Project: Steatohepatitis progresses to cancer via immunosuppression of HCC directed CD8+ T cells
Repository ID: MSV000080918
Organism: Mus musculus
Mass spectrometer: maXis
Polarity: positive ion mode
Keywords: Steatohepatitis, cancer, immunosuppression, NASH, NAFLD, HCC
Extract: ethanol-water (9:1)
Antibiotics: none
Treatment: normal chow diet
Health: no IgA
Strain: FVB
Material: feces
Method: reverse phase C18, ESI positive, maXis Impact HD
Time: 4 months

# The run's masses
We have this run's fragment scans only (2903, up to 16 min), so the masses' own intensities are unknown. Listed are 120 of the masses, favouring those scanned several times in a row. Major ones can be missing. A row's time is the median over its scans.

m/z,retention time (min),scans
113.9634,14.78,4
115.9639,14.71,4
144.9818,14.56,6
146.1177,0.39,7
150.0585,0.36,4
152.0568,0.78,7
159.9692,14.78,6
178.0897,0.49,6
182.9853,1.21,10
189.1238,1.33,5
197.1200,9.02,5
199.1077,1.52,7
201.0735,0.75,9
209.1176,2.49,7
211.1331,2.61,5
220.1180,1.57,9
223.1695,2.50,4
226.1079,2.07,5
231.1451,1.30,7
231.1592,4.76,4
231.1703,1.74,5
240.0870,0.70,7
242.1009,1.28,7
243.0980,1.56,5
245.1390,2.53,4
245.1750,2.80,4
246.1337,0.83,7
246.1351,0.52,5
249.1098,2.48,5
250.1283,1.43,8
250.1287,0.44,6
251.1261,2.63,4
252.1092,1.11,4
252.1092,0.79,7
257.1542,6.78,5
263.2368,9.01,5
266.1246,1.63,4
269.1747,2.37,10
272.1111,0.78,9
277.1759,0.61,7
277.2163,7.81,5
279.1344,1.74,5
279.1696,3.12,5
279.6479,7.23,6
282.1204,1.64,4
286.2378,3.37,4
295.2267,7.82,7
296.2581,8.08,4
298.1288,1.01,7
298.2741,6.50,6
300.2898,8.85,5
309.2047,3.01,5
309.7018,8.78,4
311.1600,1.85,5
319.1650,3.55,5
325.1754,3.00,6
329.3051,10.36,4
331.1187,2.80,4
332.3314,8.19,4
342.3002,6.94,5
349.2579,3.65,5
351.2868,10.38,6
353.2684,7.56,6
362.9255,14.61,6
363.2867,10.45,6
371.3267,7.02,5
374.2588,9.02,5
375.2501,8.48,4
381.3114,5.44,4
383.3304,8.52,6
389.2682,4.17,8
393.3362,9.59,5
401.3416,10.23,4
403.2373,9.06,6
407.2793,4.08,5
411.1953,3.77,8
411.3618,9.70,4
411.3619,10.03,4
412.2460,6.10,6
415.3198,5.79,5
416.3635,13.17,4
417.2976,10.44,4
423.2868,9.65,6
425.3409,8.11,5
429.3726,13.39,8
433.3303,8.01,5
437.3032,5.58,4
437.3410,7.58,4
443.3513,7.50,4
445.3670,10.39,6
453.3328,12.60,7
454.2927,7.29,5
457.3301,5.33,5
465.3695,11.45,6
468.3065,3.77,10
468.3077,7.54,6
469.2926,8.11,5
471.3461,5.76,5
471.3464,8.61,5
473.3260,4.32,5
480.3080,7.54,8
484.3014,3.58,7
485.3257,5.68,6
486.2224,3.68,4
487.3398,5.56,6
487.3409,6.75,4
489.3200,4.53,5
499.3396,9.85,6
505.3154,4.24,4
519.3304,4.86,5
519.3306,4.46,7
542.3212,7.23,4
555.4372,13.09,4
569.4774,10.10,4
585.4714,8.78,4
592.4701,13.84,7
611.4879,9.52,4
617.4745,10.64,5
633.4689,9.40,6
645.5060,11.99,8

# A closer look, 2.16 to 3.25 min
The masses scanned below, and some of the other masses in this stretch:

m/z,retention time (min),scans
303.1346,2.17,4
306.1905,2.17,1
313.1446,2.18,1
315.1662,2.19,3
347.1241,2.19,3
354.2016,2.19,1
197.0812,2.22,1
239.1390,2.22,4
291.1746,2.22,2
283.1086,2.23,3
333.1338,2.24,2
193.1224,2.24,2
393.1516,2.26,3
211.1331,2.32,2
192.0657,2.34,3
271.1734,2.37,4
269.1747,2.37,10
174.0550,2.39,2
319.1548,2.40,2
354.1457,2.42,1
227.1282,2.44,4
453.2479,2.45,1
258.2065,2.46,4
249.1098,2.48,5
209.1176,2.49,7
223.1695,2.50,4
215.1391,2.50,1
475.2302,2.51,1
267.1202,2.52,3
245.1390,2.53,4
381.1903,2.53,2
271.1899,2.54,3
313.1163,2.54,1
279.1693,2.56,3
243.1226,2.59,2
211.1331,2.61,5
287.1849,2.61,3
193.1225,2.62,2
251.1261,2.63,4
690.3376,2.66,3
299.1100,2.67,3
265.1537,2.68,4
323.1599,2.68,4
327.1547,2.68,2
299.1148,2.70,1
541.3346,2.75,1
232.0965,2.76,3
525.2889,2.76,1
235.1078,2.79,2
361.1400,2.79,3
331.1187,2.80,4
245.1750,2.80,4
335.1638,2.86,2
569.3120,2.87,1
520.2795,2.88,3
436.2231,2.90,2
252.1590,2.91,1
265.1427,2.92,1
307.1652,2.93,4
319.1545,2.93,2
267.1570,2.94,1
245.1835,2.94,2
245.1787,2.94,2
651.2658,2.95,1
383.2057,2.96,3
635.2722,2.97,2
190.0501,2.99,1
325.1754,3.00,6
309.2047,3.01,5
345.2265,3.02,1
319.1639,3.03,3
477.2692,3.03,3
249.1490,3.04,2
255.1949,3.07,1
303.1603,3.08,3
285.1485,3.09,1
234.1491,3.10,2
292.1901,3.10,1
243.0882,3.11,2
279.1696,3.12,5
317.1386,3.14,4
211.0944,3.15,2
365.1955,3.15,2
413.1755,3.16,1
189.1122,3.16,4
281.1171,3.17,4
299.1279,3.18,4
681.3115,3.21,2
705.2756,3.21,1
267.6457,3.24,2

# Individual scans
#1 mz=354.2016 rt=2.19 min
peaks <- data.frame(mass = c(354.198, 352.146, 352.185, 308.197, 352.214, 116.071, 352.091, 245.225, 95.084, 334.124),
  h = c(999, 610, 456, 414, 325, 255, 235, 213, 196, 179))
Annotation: Losses from the precursor: CH2O2 to 308.197. Fragments with one fitting formula: 116.071 C5H10NO2+.

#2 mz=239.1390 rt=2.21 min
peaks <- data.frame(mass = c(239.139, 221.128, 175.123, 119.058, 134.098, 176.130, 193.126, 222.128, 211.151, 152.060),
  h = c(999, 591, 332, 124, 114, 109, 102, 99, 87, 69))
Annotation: The ion is C12H19N2O3+. (p = 0.98).
Peak assignments:
- 175.123 = C11H15N2+ loss of CH2O2 + H2O
- 221.128 = C12H17N2O2+ loss of H2O
- 239.139 = C12H19N2O3+ (precursor)

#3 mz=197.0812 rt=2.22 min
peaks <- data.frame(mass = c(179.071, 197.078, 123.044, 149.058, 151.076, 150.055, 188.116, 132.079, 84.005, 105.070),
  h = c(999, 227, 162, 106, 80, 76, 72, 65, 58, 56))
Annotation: Likely formula C10H12O4 ([M+H]+, ion C10H13O4+). (p = 0.91).
Peak assignments:
- 105.070 = C8H9+ loss of C2H4O4
- 123.044 = C7H7O2+ loss of C3H6O2
- 179.071 = C10H11O3+ loss of H2O

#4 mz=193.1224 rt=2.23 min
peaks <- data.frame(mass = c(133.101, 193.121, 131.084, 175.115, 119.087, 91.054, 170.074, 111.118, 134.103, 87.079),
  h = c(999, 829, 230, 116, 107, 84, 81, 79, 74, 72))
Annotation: The ion is C12H17O2+. (p = 0.99).
Peak assignments:
- 87.079 = C5H11O+ loss of C7H6O
- 91.054 = C7H7+ loss of C5H10O2
- 133.101 = C10H13+ loss of C2H4O2
- 193.121 = C12H17O2+ (precursor)
Ranked candidates for C12H16O2 [M+H]+:
- CC(=O)OC1CC2CC1C1CC=CC21 0.18
- 8-tricyclo[5.2.1.02,6]dec-4-enyl acetate, CC(=O)OC1CC2CC1C1C=CCC21 0.13
- C=C(C)C1C(=C)CC=CC1OC(C)=O 0.04
- none of these 0.65

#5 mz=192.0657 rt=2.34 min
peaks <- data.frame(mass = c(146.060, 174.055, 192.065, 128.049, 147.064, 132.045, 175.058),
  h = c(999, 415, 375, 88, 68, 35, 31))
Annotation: [M+H]+ of C10H9NO3, probably (2-oxo-2,3-dihydro-1H-indol-3-yl)acetic acid, O=C(O)CC1C(O)=Nc2ccccc21. (p = 0.78). Likely class: Indoles and derivatives.
Peak assignments:
- 128.049 = C9H6N+ loss of CH2O2 + H2O
- 146.060 = C9H8NO+ loss of CH2O2
- 174.055 = C10H8NO2+ loss of H2O
- 192.065 = C10H10NO3+ (precursor)
Ranked candidates for C10H9NO3 [M+H]+:
- (2-oxo-2,3-dihydro-1H-indol-3-yl)acetic acid, O=C(O)CC1C(O)=Nc2ccccc21 0.78
- 4-hydroxy-1,2-dihydroquinoline-2-carboxylic acid, O=C(O)C1C=C(O)c2ccccc2N1 0.03
- none of these 0.19

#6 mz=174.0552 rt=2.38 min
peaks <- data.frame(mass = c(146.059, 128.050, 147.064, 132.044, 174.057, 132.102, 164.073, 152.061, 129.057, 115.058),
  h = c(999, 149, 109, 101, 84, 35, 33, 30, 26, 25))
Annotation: Comes out with scan 5, and together they fit one molecule, C10H9NO3, as [M+H]+ there and [M+H-H2O]+ here. That would make the ion C10H8NO2+.
Peak assignments:
- 128.050 = C9H6N+ loss of CH2O2
- 132.044 = C8H6NO+ loss of C2H2O
- 146.059 = C9H8NO+ loss of CO
- 174.057 = C10H8NO2+ (precursor)
Ranked candidates:
- (2-oxo-2,3-dihydro-1H-indol-3-yl)acetic acid, O=C(O)CC1C(O)=Nc2ccccc21 as [M+H-H2O]+ 0.26
- N-Phenylmaleimide, O=C1C=CC(=O)N1c1ccccc1 as [M+H]+ 0.04
- none of these 0.70

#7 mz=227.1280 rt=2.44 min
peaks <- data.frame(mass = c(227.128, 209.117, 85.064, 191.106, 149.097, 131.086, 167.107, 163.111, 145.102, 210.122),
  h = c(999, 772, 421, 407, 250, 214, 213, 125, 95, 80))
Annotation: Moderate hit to 12-hydroxyjasmonic acid, O=C(O)CC1CCC(=O)C1CC=CCCO; C12H18O4 as [M+H]+. The formula is firmer than the structure.
Peak assignments:
- 85.064 = C5H9O+ loss of C7H10O3
- 131.086 = C10H11+
- 145.102 = C11H13+
- 149.097 = C10H13O+ loss of C2H6O3
- 163.111 = C11H15O+ loss of CH2O2 + H2O
- 167.107 = C10H15O2+ loss of C2H4O2
- 191.106 = C12H15O2+ loss of 2 H2O
- 209.117 = C12H17O3+ loss of H2O
- 227.128 = C12H19O4+ (precursor)

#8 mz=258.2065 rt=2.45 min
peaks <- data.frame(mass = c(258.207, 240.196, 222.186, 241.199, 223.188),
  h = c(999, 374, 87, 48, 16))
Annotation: Likely formula C14H27NO3 ([M+H]+, ion C14H28NO3+). (p = 0.94).
Peak assignments:
- 222.186 = C14H24NO+ loss of 2 H2O
- 240.196 = C14H26NO2+ loss of H2O
- 258.207 = C14H28NO3+ (precursor)
Ranked candidates for C14H27NO3 [M+H]+:
- CC1NC(CCCCCCCC(=O)O)CCC1O 0.21
- none of these 0.79

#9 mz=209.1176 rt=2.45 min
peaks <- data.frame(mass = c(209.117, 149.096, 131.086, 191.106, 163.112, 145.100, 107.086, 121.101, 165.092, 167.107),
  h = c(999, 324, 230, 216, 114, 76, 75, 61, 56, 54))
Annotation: Elutes with scan 7, and together they fit one molecule, C12H18O4, as [M+H]+ there and [M+H-H2O]+ here. The ion is then C12H17O3+.
Peak assignments:
- 107.086 = C8H11+ loss of C4H6O3
- 121.101 = C9H13+ loss of C3H4O3
- 131.086 = C10H11+ loss of C2H6O3
- 145.100 = C11H13+ loss of CH2O2 + H2O
- 149.096 = C10H13O+ loss of C2H4O2
- 163.112 = C11H15O+ loss of CH2O2
- 167.107 = C10H15O2+ loss of C2H2O
- 191.106 = C12H15O2+ loss of H2O
- 209.117 = C12H17O3+ (precursor)

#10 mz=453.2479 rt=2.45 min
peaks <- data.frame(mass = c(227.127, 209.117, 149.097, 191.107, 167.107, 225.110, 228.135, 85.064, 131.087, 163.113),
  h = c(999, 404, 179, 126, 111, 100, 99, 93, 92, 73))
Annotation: Elutes with scan 7, and together they fit one molecule, C12H18O4, as [M+H]+ there and [2M+H]+ here. The ion is then C24H37O8+.
Peak assignments:
- 85.064 = C5H9O+
- 149.097 = C10H13O+
- 167.107 = C10H15O2+
- 191.107 = C12H15O2+
- 209.117 = C12H17O3+
- 227.127 = C12H19O4+

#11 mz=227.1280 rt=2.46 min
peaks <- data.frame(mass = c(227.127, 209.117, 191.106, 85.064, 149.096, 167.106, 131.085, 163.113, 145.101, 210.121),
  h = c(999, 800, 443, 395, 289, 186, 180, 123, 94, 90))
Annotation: Level 3: C12H18O4 | [M+H]+ | 12-hydroxyjasmonic acid or isomer | O=C(O)CC1CCC(=O)C1CC=CCCO.
Peak assignments:
- 85.064 = C5H9O+ loss of C7H10O3
- 131.085 = C10H11+
- 145.101 = C11H13+
- 149.096 = C10H13O+ loss of C2H6O3
- 163.113 = C11H15O+ loss of CH2O2 + H2O
- 167.106 = C10H15O2+ loss of C2H4O2
- 191.106 = C12H15O2+ loss of 2 H2O
- 209.117 = C12H17O3+ loss of H2O
- 227.127 = C12H19O4+ (precursor)

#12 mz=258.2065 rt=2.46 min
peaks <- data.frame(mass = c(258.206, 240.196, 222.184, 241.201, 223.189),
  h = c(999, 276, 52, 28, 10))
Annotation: Likely formula C14H27NO3 ([M+H]+, ion C14H28NO3+). (p = 0.94).
Peak assignments:
- 222.184 = C14H24NO+ loss of 2 H2O
- 240.196 = C14H26NO2+ loss of H2O
- 258.206 = C14H28NO3+ (precursor)
Ranked candidates for C14H27NO3 [M+H]+:
- CC1NC(CCCCCCCC(=O)O)CCC1O 0.21
- none of these 0.79

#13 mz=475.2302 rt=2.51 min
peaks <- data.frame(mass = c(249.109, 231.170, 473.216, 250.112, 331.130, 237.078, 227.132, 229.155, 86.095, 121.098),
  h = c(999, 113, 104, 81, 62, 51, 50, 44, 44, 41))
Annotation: Elutes with scan 7, and together they fit one molecule, C12H18O4, as [M+H]+ there and [2M+Na]+ here. The ion is then C24H36NaO8+.
Peak assignments:
- 229.155 = C14H22NaO+
- 249.109 = C12H18NaO4+

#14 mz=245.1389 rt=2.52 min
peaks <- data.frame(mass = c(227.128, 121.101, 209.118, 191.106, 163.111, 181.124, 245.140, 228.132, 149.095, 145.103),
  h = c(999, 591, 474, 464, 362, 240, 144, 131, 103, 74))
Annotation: Likely formula C12H20O5 ([M+H]+, ion C12H21O5+). (p = 0.97).
Peak assignments:
- 121.101 = C9H13+ loss of C3H8O5
- 163.111 = C11H15O+
- 191.106 = C12H15O2+ loss of 3 H2O
- 209.118 = C12H17O3+ loss of 2 H2O
- 227.128 = C12H19O4+ loss of H2O
- 245.140 = C12H21O5+ (precursor)

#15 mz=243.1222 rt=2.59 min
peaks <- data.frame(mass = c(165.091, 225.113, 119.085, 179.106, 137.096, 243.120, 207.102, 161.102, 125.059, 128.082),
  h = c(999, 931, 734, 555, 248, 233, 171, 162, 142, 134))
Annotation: The ion is C12H19O5+. (p = 0.98).
Peak assignments:
- 119.085 = C9H11+ loss of C3H8O5
- 125.059 = C7H9O2+ loss of C5H10O3
- 137.096 = C9H13O+ loss of C3H6O4
- 165.091 = C10H13O2+ loss of C2H6O3
- 179.106 = C11H15O2+ loss of CH2O2 + H2O
- 207.102 = C12H15O3+ loss of 2 H2O
- 225.113 = C12H17O4+ loss of H2O
- 243.120 = C12H19O5+ (precursor)

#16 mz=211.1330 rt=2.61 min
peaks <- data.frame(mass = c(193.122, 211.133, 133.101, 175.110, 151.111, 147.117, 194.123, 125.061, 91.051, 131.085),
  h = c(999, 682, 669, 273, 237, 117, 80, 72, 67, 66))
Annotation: Likely formula C12H18O3 ([M+H]+, ion C12H19O3+). (p = 0.94).
Peak assignments:
- 131.085 = C10H11+
- 133.101 = C10H13+ loss of C2H6O3
- 147.117 = C11H15+ loss of CH2O2 + H2O
- 151.111 = C10H15O+ loss of C2H4O2
- 193.122 = C12H17O2+ loss of H2O
- 211.133 = C12H19O3+ (precursor)

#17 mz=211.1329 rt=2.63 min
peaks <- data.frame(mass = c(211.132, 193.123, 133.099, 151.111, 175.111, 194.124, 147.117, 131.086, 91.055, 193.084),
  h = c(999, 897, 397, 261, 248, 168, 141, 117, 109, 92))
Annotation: The ion is C12H19O3+. (p = 1.00).
Peak assignments:
- 91.055 = C7H7+ loss of C5H12O3
- 131.086 = C10H11+
- 147.117 = C11H15+ loss of CH2O2 + H2O
- 151.111 = C10H15O+ loss of C2H4O2
- 175.111 = C12H15O+ loss of 2 H2O
- 193.123 = C12H17O2+ loss of H2O
- 211.132 = C12H19O3+ (precursor)

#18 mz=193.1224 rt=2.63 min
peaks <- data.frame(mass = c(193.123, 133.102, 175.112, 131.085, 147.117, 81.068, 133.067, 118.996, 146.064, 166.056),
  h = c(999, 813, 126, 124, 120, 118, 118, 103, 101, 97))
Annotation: Appears at about the same time as scan 16, and together they fit one molecule, C12H18O3, as [M+H]+ there and [M+H-H2O]+ here. The ion is then C12H17O2+.
Peak assignments:
- 131.085 = C10H11+ loss of C2H6O2
- 133.102 = C10H13+ loss of C2H4O2
- 147.117 = C11H15+ loss of CH2O2
- 175.112 = C12H15O+ loss of H2O
- 193.123 = C12H17O2+ (precursor)
Ranked candidates for C12H16O2 [M+H]+:
- Dimethylbenzylcarbinyl acetate, CC(=O)OC(C)(C)Cc1ccccc1 0.13
- CC(=O)OC1CC2CC1C1CC=CC21 0.13
- none of these 0.74

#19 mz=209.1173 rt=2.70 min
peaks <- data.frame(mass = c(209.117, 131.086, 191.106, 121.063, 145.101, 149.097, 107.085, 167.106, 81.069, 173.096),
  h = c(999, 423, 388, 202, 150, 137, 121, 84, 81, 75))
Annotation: This mass peaks at the same time as that of scan 7, and together they fit one molecule, C12H18O4, as [M+H]+ there and [M+H-H2O]+ here. The ion is then C12H17O3+.
Peak assignments:
- 107.085 = C8H11+ loss of C4H6O3
- 131.086 = C10H11+ loss of C2H6O3
- 145.101 = C11H13+ loss of CH2O2 + H2O
- 167.106 = C10H15O2+ loss of C2H2O
- 173.096 = C12H13O+ loss of 2 H2O
- 191.106 = C12H15O2+ loss of H2O
- 209.117 = C12H17O3+ (precursor)
Ranked candidates for C12H16O3 [M+H]+:
- Oudenone, CCCC1CCC(=C2C(=O)CCC2=O)O1 0.19
- none of these 0.81

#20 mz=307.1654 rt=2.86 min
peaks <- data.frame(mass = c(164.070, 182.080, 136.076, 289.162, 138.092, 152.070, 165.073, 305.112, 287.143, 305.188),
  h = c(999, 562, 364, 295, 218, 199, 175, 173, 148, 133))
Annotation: Fragments with one fitting formula: 136.076 C8H10NO+.

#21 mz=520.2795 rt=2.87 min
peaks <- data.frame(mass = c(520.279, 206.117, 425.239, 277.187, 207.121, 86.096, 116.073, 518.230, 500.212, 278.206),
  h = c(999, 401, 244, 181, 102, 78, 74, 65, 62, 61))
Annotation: Fragments with one fitting formula: 86.096 C5H12N+.

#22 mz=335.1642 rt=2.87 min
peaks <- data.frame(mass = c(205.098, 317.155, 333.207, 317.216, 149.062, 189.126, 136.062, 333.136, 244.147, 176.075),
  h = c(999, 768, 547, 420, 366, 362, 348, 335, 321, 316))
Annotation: Tentative composition C14H27N2O5S+. A better scan would help confirm this.

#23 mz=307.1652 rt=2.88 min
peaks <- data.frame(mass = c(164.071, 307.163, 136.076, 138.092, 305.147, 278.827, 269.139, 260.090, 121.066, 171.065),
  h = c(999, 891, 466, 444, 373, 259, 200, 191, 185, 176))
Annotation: Tentative composition C16H23N2O4+.

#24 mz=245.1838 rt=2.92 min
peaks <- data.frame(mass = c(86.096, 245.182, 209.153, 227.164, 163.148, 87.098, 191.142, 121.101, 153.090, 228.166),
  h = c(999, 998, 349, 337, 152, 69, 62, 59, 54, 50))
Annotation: Fragments with one fitting formula: 86.096 C5H12N+.

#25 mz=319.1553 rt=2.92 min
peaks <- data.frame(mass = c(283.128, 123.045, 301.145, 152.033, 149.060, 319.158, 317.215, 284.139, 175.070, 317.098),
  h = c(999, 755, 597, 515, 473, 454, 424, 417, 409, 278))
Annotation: The ion is C18H23O5+. A better scan would help confirm this.

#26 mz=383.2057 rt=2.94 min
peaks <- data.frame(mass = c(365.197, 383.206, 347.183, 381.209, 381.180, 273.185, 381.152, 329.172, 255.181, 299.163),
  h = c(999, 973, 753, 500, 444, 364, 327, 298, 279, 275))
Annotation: Tentative composition C20H31O7+.

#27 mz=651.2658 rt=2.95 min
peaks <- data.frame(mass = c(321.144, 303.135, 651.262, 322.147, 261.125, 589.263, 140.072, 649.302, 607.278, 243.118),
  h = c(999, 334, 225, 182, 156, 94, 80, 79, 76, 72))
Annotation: Tentative composition C33H39N4O10+. (p = 0.64).
Peak assignments:
- 243.118 = C19H15+
- 261.125 = C17H15N3+•
- 303.135 = C16H19N2O4+
- 321.144 = C16H21N2O5+
- 607.278 = C32H39N4O8+ loss of CO2
- 651.262 = C33H39N4O10+ (precursor)

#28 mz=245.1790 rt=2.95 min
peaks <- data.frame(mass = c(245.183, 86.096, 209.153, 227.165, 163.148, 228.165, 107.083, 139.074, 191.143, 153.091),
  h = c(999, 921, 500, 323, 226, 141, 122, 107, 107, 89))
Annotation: No annotation.

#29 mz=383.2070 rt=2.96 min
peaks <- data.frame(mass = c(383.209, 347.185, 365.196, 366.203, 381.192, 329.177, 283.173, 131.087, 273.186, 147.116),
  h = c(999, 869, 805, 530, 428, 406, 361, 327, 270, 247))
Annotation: Losses from the precursor: H2O to 365.196, 2 H2O to 347.185.

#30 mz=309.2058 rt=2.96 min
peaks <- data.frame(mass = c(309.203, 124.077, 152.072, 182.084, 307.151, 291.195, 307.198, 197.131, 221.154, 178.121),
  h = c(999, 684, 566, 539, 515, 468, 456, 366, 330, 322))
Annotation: Losses from the precursor: H2O to 291.195.

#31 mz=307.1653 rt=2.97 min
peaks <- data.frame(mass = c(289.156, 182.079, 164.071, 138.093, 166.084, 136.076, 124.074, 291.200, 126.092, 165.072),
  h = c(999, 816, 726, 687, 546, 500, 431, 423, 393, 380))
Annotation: Losses from the precursor: H2O to 289.156. Fragments with one fitting formula: 136.076 C8H10NO+.

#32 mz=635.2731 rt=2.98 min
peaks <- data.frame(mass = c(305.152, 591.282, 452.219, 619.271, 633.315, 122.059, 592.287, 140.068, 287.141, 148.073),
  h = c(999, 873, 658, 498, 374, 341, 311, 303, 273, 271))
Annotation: Tentative composition C33H39N4O9+. A better scan would help confirm this. (p = 0.84).
Peak assignments:
- 122.059 = C7H8NO+
- 287.141 = C19H17N3+•
- 305.152 = C19H19N3O+•
- 591.282 = C32H39N4O7+ loss of CO2

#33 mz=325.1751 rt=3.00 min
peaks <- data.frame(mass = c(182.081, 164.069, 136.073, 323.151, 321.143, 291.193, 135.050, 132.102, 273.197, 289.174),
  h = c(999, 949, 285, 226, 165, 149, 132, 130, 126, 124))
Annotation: Tentative composition C16H25N2O5+. Another ion of the same compound would help confirm this.

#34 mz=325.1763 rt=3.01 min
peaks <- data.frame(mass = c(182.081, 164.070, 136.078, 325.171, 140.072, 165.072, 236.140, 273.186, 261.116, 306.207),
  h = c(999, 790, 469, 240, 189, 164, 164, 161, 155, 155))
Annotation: Tentative composition C16H25N2O5+. Another ion of the same compound would help confirm this.

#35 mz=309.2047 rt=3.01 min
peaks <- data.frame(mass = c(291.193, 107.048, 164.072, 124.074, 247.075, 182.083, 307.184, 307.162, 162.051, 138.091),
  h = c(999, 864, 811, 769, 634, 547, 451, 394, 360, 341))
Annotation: Unknown.

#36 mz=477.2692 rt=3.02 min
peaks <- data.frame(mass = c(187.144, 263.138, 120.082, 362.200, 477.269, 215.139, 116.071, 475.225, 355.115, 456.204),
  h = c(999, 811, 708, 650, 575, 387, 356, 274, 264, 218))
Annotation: Tentative composition C24H37N4O6+. A better scan would help confirm this.

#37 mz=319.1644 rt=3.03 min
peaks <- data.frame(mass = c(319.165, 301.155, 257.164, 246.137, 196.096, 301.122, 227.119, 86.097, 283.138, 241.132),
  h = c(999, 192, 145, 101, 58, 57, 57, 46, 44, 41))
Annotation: Likely formula C17H22N2O4 ([M+H]+, ion C17H23N2O4+). A better scan would help confirm this. (p = 0.78).
Peak assignments:
- 86.097 = C5H12N+
- 196.096 = C10H14NO3+ loss of C7H9NO
- 227.119 = C14H15N2O+ loss of C3H8O3
- 241.132 = C12H19NO4+•
- 246.137 = C14H18N2O2+•
- 257.164 = C16H21N2O+ loss of CH2O3
- 301.155 = C17H21N2O3+ loss of H2O
- 319.165 = C17H23N2O4+ (precursor)

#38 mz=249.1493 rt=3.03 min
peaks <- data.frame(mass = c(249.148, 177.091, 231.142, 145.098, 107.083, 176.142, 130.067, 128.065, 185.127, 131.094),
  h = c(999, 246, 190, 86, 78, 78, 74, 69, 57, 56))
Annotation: The ion is C15H21O3+. A better scan would help confirm this.

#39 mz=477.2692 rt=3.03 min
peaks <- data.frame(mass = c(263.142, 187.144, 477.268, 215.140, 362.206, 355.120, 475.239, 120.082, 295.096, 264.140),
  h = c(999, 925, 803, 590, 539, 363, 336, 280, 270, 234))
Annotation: Tentative composition C24H37N4O6+. A better scan would help confirm this.

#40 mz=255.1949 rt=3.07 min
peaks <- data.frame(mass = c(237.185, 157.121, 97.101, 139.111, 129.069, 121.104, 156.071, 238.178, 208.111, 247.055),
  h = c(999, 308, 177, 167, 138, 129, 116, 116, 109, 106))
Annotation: The ion is C15H27O3+. (p = 0.96).
Peak assignments:
- 97.101 = C7H13+ loss of C8H14O3
- 129.069 = C10H9+
- 139.111 = C9H15O+ loss of C6H12O2
- 237.185 = C15H25O2+ loss of H2O

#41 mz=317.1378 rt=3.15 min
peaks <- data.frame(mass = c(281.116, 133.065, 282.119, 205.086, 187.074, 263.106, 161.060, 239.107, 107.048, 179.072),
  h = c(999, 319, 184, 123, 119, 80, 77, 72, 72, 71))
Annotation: Likely formula C18H20O5 ([M+H]+, ion C18H21O5+). (p = 0.98).
Peak assignments:
- 107.048 = C7H7O+
- 133.065 = C9H9O+ loss of C9H12O4
- 161.060 = C10H9O2+ loss of C8H12O3
- 205.086 = C12H13O3+ loss of C6H8O2
- 239.107 = C16H15O2+ loss of C2H6O3
- 263.106 = C18H15O2+ loss of 3 H2O
- 281.116 = C18H17O3+ loss of 2 H2O

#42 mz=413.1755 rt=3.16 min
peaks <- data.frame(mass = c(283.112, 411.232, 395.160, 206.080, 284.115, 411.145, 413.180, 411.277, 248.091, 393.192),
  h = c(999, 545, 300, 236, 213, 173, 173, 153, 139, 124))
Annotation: Tentative composition C19H29N2O6S+. A better scan would help confirm this.

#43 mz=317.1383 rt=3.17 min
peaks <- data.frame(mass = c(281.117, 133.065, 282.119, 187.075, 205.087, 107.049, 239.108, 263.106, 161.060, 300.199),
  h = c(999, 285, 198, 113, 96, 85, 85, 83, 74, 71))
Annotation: Likely formula C18H20O5 ([M+H]+, ion C18H21O5+). (p = 0.97).
Peak assignments:
- 107.049 = C7H7O+
- 133.065 = C9H9O+ loss of C9H12O4
- 161.060 = C10H9O2+ loss of C8H12O3
- 187.075 = C12H11O2+ loss of C6H10O3
- 263.106 = C18H15O2+ loss of 3 H2O
- 281.117 = C18H17O3+ loss of 2 H2O

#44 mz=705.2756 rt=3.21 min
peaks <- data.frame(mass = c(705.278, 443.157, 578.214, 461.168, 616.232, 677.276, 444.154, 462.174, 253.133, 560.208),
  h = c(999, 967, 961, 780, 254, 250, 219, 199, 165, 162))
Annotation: No annotation.

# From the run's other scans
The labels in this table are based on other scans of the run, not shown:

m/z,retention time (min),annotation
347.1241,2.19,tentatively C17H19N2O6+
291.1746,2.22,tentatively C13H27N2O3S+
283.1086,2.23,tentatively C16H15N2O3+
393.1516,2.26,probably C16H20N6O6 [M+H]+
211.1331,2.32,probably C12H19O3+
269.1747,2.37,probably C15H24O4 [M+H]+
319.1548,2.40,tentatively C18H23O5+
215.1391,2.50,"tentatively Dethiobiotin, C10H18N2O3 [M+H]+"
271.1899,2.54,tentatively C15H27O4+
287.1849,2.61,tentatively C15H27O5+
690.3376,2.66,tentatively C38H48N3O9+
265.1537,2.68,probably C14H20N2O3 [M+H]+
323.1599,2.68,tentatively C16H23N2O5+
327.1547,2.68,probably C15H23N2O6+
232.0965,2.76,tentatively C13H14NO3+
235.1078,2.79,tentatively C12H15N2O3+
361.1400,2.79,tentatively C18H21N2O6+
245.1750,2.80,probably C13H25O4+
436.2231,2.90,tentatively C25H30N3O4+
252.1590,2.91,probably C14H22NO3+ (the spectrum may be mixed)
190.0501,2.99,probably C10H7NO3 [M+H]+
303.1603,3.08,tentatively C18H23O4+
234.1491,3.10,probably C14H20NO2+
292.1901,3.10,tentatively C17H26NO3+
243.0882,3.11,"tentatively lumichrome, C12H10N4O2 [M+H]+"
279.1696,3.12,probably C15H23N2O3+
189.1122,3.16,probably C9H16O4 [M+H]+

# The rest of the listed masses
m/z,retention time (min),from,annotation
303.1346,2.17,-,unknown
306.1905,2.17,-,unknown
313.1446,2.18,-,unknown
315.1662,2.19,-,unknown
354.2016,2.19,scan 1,unknown
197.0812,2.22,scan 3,probably C10H12O4 [M+H]+
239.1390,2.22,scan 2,C12H19N2O3+
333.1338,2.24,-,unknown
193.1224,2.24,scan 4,C12H17O2+
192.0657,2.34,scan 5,"likely (2-oxo-2,3-dihydro-1H-indol-3-yl)acetic acid, C10H9NO3 [M+H]+"
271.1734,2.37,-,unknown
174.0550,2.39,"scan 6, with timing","probably [M+H-H2O]+ of the molecule that gives 192.0657 (likely (2-oxo-2,3-dihydro-1H-indol-3-yl)acetic acid)"
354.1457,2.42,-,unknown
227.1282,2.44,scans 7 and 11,"tentatively 12-hydroxyjasmonic acid or an isomer, C12H18O4 [M+H]+"
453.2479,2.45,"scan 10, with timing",probably [2M+H]+ of the molecule that gives 227.1282 (tentatively 12-hydroxyjasmonic acid or an isomer)
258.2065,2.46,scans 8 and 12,probably C14H27NO3 [M+H]+
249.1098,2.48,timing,probably [M+Na]+ of the molecule that gives 227.1282 (tentatively 12-hydroxyjasmonic acid or an isomer)
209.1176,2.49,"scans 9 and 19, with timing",probably [M+H-H2O]+ of the molecule that gives 227.1282 (tentatively 12-hydroxyjasmonic acid or an isomer)
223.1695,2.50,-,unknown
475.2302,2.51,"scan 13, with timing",probably [2M+Na]+ of the molecule that gives 227.1282 (tentatively 12-hydroxyjasmonic acid or an isomer)
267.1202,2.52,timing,probably [M+Na]+ of the molecule that gives 245.1390 (C12H20O5)
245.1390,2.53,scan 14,probably C12H20O5 [M+H]+
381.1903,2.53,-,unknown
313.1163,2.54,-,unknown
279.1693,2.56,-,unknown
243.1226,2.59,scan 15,C12H19O5+
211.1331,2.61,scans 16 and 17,probably C12H18O3 [M+H]+
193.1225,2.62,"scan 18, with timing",probably [M+H-H2O]+ of the molecule that gives 211.1331 (C12H18O3)
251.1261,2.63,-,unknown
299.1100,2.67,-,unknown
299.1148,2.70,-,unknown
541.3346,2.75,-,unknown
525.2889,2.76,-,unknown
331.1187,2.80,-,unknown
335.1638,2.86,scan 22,tentatively C14H27N2O5S+
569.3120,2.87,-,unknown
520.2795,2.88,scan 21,unknown
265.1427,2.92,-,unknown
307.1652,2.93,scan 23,tentatively C16H23N2O4+
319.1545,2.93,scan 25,probably C18H23O5+
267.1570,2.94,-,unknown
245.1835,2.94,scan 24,unknown
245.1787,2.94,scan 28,unknown
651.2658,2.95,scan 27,tentatively C33H39N4O10+
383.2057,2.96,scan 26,tentatively C20H31O7+
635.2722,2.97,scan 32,tentatively C33H39N4O9+
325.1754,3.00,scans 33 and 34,tentatively C16H25N2O5+
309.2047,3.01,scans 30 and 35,unknown
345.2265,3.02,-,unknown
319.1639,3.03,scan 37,probably C17H22N2O4 [M+H]+
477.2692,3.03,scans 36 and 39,tentatively C24H37N4O6+
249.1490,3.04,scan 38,probably C15H21O3+
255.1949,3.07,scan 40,C15H27O3+
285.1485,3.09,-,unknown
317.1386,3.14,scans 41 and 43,probably C18H20O5 [M+H]+
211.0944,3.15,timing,probably [M+Na]+ of the molecule that gives 189.1122 (C9H16O4)
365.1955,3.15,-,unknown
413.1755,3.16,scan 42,tentatively C19H29N2O6S+
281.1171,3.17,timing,probably [M+H-2H2O]+ of the molecule that gives 317.1386 (C18H20O5)
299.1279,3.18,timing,probably [M+H-H2O]+ of the molecule that gives 317.1386 (C18H20O5)
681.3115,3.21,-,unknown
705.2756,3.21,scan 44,unknown
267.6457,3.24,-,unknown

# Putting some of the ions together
- At 2.34 min, 2 masses probably come from one molecule, likely (2-oxo-2,3-dihydro-1H-indol-3-yl)acetic acid (C10H9NO3): 192.0657 [M+H]+ and 174.0550 [M+H-H2O]+.
- At 2.44 min, 5 masses probably come from one molecule, tentatively 12-hydroxyjasmonic acid or an isomer (C12H18O4): 227.1282 [M+H]+, 249.1098 [M+Na]+, 209.1176 [M+H-H2O]+, 453.2479 [2M+H]+ and 475.2302 [2M+Na]+.
- At 2.53 min, 2 masses probably come from one molecule, C12H20O5: 245.1390 [M+H]+ and 267.1202 [M+Na]+.
- At 2.61 min, 2 masses probably come from one molecule, C12H18O3: 211.1331 [M+H]+ and 193.1225 [M+H-H2O]+.
- At 3.14 min, 3 masses probably come from one molecule, C18H20O5: 317.1386 [M+H]+, 299.1279 [M+H-H2O]+ and 281.1171 [M+H-2H2O]+.
- At 3.16 min, 2 masses probably come from one molecule, C9H16O4: 189.1122 [M+H]+ and 211.0944 [M+Na]+.